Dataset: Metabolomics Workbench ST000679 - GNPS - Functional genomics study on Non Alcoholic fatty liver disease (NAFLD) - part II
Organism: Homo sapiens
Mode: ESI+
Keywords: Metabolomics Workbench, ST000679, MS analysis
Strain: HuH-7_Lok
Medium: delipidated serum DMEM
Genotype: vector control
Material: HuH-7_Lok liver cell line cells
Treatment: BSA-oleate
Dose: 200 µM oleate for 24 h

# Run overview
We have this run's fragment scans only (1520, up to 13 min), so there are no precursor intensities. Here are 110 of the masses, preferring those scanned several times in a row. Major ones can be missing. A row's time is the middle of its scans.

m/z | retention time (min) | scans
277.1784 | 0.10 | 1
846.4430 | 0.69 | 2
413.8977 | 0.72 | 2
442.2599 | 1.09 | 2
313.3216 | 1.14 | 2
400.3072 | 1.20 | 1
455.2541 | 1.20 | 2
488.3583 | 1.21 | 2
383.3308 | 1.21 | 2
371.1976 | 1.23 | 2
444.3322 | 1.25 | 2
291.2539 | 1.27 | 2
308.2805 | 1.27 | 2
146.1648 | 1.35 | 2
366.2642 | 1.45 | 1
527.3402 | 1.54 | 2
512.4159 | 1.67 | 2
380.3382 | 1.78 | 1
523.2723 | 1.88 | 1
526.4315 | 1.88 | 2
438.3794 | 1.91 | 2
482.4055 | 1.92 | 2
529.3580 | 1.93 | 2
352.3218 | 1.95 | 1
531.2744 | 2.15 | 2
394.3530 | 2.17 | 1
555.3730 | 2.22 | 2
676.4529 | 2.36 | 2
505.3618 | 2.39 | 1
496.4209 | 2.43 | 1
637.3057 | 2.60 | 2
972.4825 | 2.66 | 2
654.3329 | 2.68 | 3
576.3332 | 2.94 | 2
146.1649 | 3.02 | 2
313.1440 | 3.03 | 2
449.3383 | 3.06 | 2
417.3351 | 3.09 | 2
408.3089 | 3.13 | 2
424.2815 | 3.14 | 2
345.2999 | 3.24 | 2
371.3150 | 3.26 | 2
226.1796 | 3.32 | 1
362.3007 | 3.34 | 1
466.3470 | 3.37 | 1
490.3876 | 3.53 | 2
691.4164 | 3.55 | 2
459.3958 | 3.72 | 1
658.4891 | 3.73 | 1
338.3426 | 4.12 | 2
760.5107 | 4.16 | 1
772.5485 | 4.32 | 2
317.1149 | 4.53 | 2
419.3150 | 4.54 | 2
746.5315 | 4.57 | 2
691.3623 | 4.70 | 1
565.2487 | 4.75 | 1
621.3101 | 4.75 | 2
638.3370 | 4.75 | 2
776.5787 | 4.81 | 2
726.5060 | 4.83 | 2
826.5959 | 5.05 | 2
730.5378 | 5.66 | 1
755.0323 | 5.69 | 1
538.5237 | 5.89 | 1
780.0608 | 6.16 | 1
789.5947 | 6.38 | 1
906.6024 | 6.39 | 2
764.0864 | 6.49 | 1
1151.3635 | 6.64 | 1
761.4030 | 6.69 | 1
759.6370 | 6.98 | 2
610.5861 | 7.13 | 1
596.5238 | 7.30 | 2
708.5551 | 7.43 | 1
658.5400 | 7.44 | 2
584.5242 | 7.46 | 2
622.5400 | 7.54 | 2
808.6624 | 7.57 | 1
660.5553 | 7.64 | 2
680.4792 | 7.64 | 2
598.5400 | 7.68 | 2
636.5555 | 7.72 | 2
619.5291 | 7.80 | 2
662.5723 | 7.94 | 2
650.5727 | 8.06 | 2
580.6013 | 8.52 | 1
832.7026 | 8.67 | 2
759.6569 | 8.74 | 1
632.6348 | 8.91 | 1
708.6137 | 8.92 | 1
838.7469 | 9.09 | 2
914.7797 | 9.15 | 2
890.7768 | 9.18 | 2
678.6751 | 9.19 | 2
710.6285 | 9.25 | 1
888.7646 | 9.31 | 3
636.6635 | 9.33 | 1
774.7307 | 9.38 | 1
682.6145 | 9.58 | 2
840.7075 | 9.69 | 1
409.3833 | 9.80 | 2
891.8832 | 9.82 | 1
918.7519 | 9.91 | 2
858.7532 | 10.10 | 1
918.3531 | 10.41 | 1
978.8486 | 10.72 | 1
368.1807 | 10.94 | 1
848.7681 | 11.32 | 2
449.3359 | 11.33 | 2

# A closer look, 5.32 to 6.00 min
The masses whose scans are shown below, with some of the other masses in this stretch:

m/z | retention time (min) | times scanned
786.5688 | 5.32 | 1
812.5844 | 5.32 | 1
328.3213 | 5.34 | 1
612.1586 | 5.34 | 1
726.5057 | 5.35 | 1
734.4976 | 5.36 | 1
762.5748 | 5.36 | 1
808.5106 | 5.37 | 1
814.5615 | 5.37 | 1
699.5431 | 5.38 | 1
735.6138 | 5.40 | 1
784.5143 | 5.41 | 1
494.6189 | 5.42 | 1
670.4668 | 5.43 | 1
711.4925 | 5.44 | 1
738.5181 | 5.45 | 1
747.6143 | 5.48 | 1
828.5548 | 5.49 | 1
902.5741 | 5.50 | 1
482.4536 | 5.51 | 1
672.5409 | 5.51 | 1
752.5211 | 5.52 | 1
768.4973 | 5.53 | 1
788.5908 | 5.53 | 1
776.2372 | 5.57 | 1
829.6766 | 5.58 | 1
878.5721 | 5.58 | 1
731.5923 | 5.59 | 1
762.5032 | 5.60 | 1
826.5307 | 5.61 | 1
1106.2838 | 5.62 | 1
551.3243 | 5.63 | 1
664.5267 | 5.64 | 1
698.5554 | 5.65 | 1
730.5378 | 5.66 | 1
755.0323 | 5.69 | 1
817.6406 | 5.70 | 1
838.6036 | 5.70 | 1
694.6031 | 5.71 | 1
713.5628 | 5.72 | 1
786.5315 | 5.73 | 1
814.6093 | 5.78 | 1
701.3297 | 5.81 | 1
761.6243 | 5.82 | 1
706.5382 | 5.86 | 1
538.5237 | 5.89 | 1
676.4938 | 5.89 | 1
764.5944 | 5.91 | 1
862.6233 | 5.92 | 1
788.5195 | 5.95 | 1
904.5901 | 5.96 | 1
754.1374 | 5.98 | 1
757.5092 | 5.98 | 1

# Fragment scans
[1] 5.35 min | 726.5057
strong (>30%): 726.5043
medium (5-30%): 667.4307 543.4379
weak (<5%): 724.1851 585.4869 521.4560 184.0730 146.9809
Composition C38H74NNaO8P+; not identified further.
Assigned peaks:
726.5043 = C38H74NNaO8P+ precursor
667.4307 = C35H65NaO8P+ loss of C3H9N
585.4869 = C36H66NaO4+ loss of C2H8NO4P
146.9809 = C2H5NaO4P+

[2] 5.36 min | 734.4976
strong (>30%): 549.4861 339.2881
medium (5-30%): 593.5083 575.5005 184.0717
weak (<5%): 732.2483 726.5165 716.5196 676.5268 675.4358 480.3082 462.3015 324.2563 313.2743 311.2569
Lipid: PS 32:1 (C38H72NO10P, [M+H]+).
Assigned peaks:
593.5083 = C37H70O3P+ loss of CH3NO7
575.5005 = C37H67O4+ loss of CH6NO6P
549.4861 = C35H65O4+ loss of C3H8NO6P
339.2881 = C21H39O3+

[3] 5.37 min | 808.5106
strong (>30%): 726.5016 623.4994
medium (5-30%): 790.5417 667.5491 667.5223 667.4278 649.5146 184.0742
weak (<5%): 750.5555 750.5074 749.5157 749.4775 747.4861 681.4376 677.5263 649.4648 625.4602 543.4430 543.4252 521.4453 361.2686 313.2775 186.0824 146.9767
PS 38:6, C44H74NO10P, [M+H]+; phosphatidylserine by its class-specific fragments. Sum composition; the individual chains are not resolved.
Assigned peaks:
667.5223 = C43H72O3P+ loss of CH3NO7

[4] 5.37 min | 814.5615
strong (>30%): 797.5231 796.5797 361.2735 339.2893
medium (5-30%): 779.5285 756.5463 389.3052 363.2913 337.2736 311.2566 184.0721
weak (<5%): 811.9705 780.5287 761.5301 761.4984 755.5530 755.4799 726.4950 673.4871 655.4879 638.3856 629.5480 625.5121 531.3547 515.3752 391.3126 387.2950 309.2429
Likely formula C44H77O10P ([M+NH4]+, ion C44H81NO10P+).
Assigned peaks:
389.3052 = C25H41O3+
361.2735 = C23H37O3+
339.2893 = C21H39O3+
337.2736 = C21H37O3+
311.2566 = C19H35O3+
184.0721 = C5H15NO4P+

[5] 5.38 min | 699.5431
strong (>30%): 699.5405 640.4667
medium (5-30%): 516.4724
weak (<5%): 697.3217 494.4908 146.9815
Likely formula C37H77N2O6P ([M+Na]+, ion C37H77N2NaO6P+).
Assigned peaks:
699.5405 = C37H77N2NaO6P+ precursor
640.4667 = C34H68NNaO6P+ loss of C3H9N
494.4908 = C32H64NO2+

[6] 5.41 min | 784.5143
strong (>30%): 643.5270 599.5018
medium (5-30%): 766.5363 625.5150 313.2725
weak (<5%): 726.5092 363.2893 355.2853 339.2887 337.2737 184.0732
Fragments are those of a phosphatidylserine. Mass fits PS 36:4, C42H74NO10P, as [M+H]+. Sum composition; the individual chains are not resolved.
Assigned peaks:
643.5270 = C41H71O5+ loss of CH4NO5P
625.5150 = C41H69O4+ loss of CH6NO6P
599.5018 = C39H67O4+ loss of C3H8NO6P
313.2725 = C19H37O3+

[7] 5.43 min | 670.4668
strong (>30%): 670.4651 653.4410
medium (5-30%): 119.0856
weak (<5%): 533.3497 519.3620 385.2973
Likely formula C40H60O7 ([M+NH4]+, ion C40H64NO7+).
Assigned peaks:
670.4651 = C40H64NO7+ precursor
653.4410 = C40H61O7+ loss of NH3
119.0856 = C9H11+

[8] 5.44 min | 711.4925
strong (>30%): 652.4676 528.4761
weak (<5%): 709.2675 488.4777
Ion formula probably C42H67N2O7+. This ion alone may not settle the call.
Assigned peaks:
652.4676 = C41H64O6+•
528.4761 = C35H62NO2+ loss of C7H5NO5

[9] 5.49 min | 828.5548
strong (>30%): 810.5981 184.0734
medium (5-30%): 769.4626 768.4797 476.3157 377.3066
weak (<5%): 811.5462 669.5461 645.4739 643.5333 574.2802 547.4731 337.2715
Ion formula probably C48H79NO8P+.

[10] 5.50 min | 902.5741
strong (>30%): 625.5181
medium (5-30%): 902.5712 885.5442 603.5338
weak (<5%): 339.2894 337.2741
phosphatidylinositol; PI 38:5; C47H81O13P; [M+NH4]+. Only the total of carbons and double bonds is known.
Assigned peaks:
902.5712 = C47H85NO13P+ precursor
885.5442 = C47H82O13P+ loss of NH3
603.5338 = C39H71O4+

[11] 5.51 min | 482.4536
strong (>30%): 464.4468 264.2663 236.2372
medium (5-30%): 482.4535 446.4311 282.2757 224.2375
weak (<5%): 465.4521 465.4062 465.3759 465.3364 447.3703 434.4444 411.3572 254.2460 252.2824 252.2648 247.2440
Ion formula probably C30H60NO3+. A better scan would help confirm this.
Assigned peaks:
482.4535 = C30H60NO3+ precursor
464.4468 = C30H58NO2+ loss of H2O
236.2372 = C16H30N+
224.2375 = C15H30N+

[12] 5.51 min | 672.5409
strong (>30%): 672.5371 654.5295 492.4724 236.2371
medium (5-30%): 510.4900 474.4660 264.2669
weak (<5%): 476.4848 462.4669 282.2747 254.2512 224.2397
Likely the lipid HexCer 32:1;O2 (C38H73NO8, [M+H]+).
Assigned peaks:
672.5371 = C38H74NO8+ precursor
654.5295 = C38H72NO7+ loss of H2O
510.4900 = C32H64NO3+ loss of C6H10O5
474.4660 = C32H60NO+ loss of C6H14O7
264.2669 = C18H34N+
236.2371 = C16H30N+

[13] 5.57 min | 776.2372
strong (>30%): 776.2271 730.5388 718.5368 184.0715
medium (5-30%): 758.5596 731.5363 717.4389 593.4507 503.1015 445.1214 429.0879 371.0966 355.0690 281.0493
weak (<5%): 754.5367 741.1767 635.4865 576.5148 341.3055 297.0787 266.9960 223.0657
Reads as siloxane background ion. A better scan would help confirm this.

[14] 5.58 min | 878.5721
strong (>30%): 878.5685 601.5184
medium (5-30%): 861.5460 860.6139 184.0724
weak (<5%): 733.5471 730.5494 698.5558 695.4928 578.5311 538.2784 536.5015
phosphatidylinositol; PI 36:3; C45H81O13P; [M+NH4]+. Sum composition; the individual chains are not resolved.
Assigned peaks:
878.5685 = C45H85NO13P+ precursor
861.5460 = C45H82O13P+ loss of NH3
601.5184 = C39H69O4+

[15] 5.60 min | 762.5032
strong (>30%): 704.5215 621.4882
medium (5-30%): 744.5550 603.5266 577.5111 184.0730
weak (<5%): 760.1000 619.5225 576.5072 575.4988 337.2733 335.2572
Composition C43H73NO8P+; not identified further.

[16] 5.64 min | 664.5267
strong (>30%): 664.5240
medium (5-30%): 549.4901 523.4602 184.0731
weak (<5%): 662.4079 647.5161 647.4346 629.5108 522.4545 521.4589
ether phosphatidylcholine; PC O-28:0; C36H74NO7P; [M+H]+.
Assigned peaks:
664.5240 = C36H75NO7P+ precursor
549.4901 = C35H65O4+
521.4589 = C33H61O4+
184.0731 = C5H15NO4P+

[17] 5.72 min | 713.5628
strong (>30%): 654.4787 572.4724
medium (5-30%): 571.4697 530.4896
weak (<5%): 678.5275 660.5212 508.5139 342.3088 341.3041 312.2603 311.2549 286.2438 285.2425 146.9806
[M+Na]+ of SM 33:0;O2, C38H79N2O6P.

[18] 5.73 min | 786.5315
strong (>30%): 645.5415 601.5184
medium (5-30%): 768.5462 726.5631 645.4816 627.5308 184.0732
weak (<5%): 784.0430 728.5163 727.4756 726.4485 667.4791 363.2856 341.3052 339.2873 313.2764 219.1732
phosphatidylserine; PS 36:3; C42H76NO10P; [M+H]+.
Assigned peaks:
645.5415 = C41H73O5+ loss of CH4NO5P
627.5308 = C41H71O4+ loss of CH6NO6P
601.5184 = C39H69O4+ loss of C3H8NO6P

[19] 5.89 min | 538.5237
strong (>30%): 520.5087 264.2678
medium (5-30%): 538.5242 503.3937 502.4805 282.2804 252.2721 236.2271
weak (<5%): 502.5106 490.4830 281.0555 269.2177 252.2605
Likely formula C34H67NO3 ([M+H]+, ion C34H68NO3+). Class: Sphingolipids.
Assigned peaks:
538.5242 = C34H68NO3+ precursor
520.5087 = C34H66NO2+ loss of H2O
282.2804 = C18H36NO+
264.2678 = C18H34N+

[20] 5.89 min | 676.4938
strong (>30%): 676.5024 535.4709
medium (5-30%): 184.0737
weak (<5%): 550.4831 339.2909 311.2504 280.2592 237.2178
Formula only (level 4): ion C36H71NO8P+; adduct uncertain.
Assigned peaks:
535.4709 = C34H63O4+ loss of C2H8NO4P
184.0737 = C5H15NO4P+

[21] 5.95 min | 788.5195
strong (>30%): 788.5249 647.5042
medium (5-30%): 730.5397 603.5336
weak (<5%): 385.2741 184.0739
Fragments are those of a phosphatidylethanolamine. Mass fits PE 40:8, C45H74NO8P, as [M+H]+.
Assigned peaks:
788.5249 = C45H75NO8P+ precursor
647.5042 = C43H67O4+ loss of C2H8NO4P
603.5336 = C39H71O4+ loss of C6H4NO4P

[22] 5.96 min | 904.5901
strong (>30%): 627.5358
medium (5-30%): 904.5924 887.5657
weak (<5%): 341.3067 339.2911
Likely formula C47H83O13P ([M+NH4]+, ion C47H87NO13P+).
Assigned peaks:
904.5924 = C47H87NO13P+ precursor
887.5657 = C47H84O13P+ loss of NH3
627.5358 = C41H71O4+

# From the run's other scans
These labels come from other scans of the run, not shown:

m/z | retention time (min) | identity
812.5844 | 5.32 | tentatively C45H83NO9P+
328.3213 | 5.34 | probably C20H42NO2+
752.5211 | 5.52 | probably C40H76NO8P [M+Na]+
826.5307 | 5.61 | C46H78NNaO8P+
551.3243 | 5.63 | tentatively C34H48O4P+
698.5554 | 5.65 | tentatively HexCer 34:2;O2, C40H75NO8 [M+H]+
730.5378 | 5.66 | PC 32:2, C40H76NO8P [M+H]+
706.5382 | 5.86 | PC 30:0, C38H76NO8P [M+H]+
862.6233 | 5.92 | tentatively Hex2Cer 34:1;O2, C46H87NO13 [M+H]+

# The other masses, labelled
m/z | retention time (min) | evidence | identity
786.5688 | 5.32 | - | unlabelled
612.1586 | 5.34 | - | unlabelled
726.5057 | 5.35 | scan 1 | C38H74NNaO8P+
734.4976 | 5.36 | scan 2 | PS 32:1, C38H72NO10P [M+H]+
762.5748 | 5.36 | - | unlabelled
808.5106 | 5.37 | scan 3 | PS 38:6, C44H74NO10P [M+H]+
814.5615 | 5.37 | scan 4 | probably C44H77O10P [M+NH4]+
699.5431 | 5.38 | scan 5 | probably C37H77N2O6P [M+Na]+
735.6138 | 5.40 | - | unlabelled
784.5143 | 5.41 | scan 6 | PS 36:4, C42H74NO10P [M+H]+
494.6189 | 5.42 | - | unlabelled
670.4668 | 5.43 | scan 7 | probably C40H60O7 [M+NH4]+
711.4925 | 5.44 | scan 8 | tentatively C42H67N2O7+
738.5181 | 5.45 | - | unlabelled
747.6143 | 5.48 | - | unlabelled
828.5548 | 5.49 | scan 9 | tentatively C48H79NO8P+
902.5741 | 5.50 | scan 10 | PI 38:5, C47H81O13P [M+NH4]+
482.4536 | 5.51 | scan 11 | tentatively C30H60NO3+
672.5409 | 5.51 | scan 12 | likely HexCer 32:1;O2, C38H73NO8 [M+H]+
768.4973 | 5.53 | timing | probably [M+K]+ of the molecule that gives 752.5211 (C40H76NO8P)
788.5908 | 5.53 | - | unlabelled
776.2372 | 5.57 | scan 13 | probably a siloxane background ion
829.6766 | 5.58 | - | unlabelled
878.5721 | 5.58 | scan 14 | PI 36:3, C45H81O13P [M+NH4]+
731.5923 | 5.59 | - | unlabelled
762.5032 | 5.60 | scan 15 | probably C43H73NO8P+
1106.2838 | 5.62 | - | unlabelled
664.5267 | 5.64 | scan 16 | PC O-28:0, C36H74NO7P [M+H]+
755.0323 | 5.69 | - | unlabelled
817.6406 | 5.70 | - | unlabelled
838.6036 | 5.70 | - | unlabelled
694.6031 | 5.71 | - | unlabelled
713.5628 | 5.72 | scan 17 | SM 33:0;O2, C38H79N2O6P [M+Na]+
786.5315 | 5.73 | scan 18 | PS 36:3, C42H76NO10P [M+H]+
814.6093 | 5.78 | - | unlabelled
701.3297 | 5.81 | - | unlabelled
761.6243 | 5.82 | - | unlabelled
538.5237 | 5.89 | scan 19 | probably C34H67NO3 [M+H]+
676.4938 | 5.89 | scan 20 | C36H71NO8P+
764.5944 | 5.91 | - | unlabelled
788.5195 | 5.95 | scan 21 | PE 40:8, C45H74NO8P [M+H]+
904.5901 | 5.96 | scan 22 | probably C47H83O13P [M+NH4]+
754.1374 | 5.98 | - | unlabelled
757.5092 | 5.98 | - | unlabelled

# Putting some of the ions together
- At 5.52 min, 2 masses probably come from one molecule, C40H76NO8P: 752.5211 [M+Na]+ and 768.4973 [M+K]+.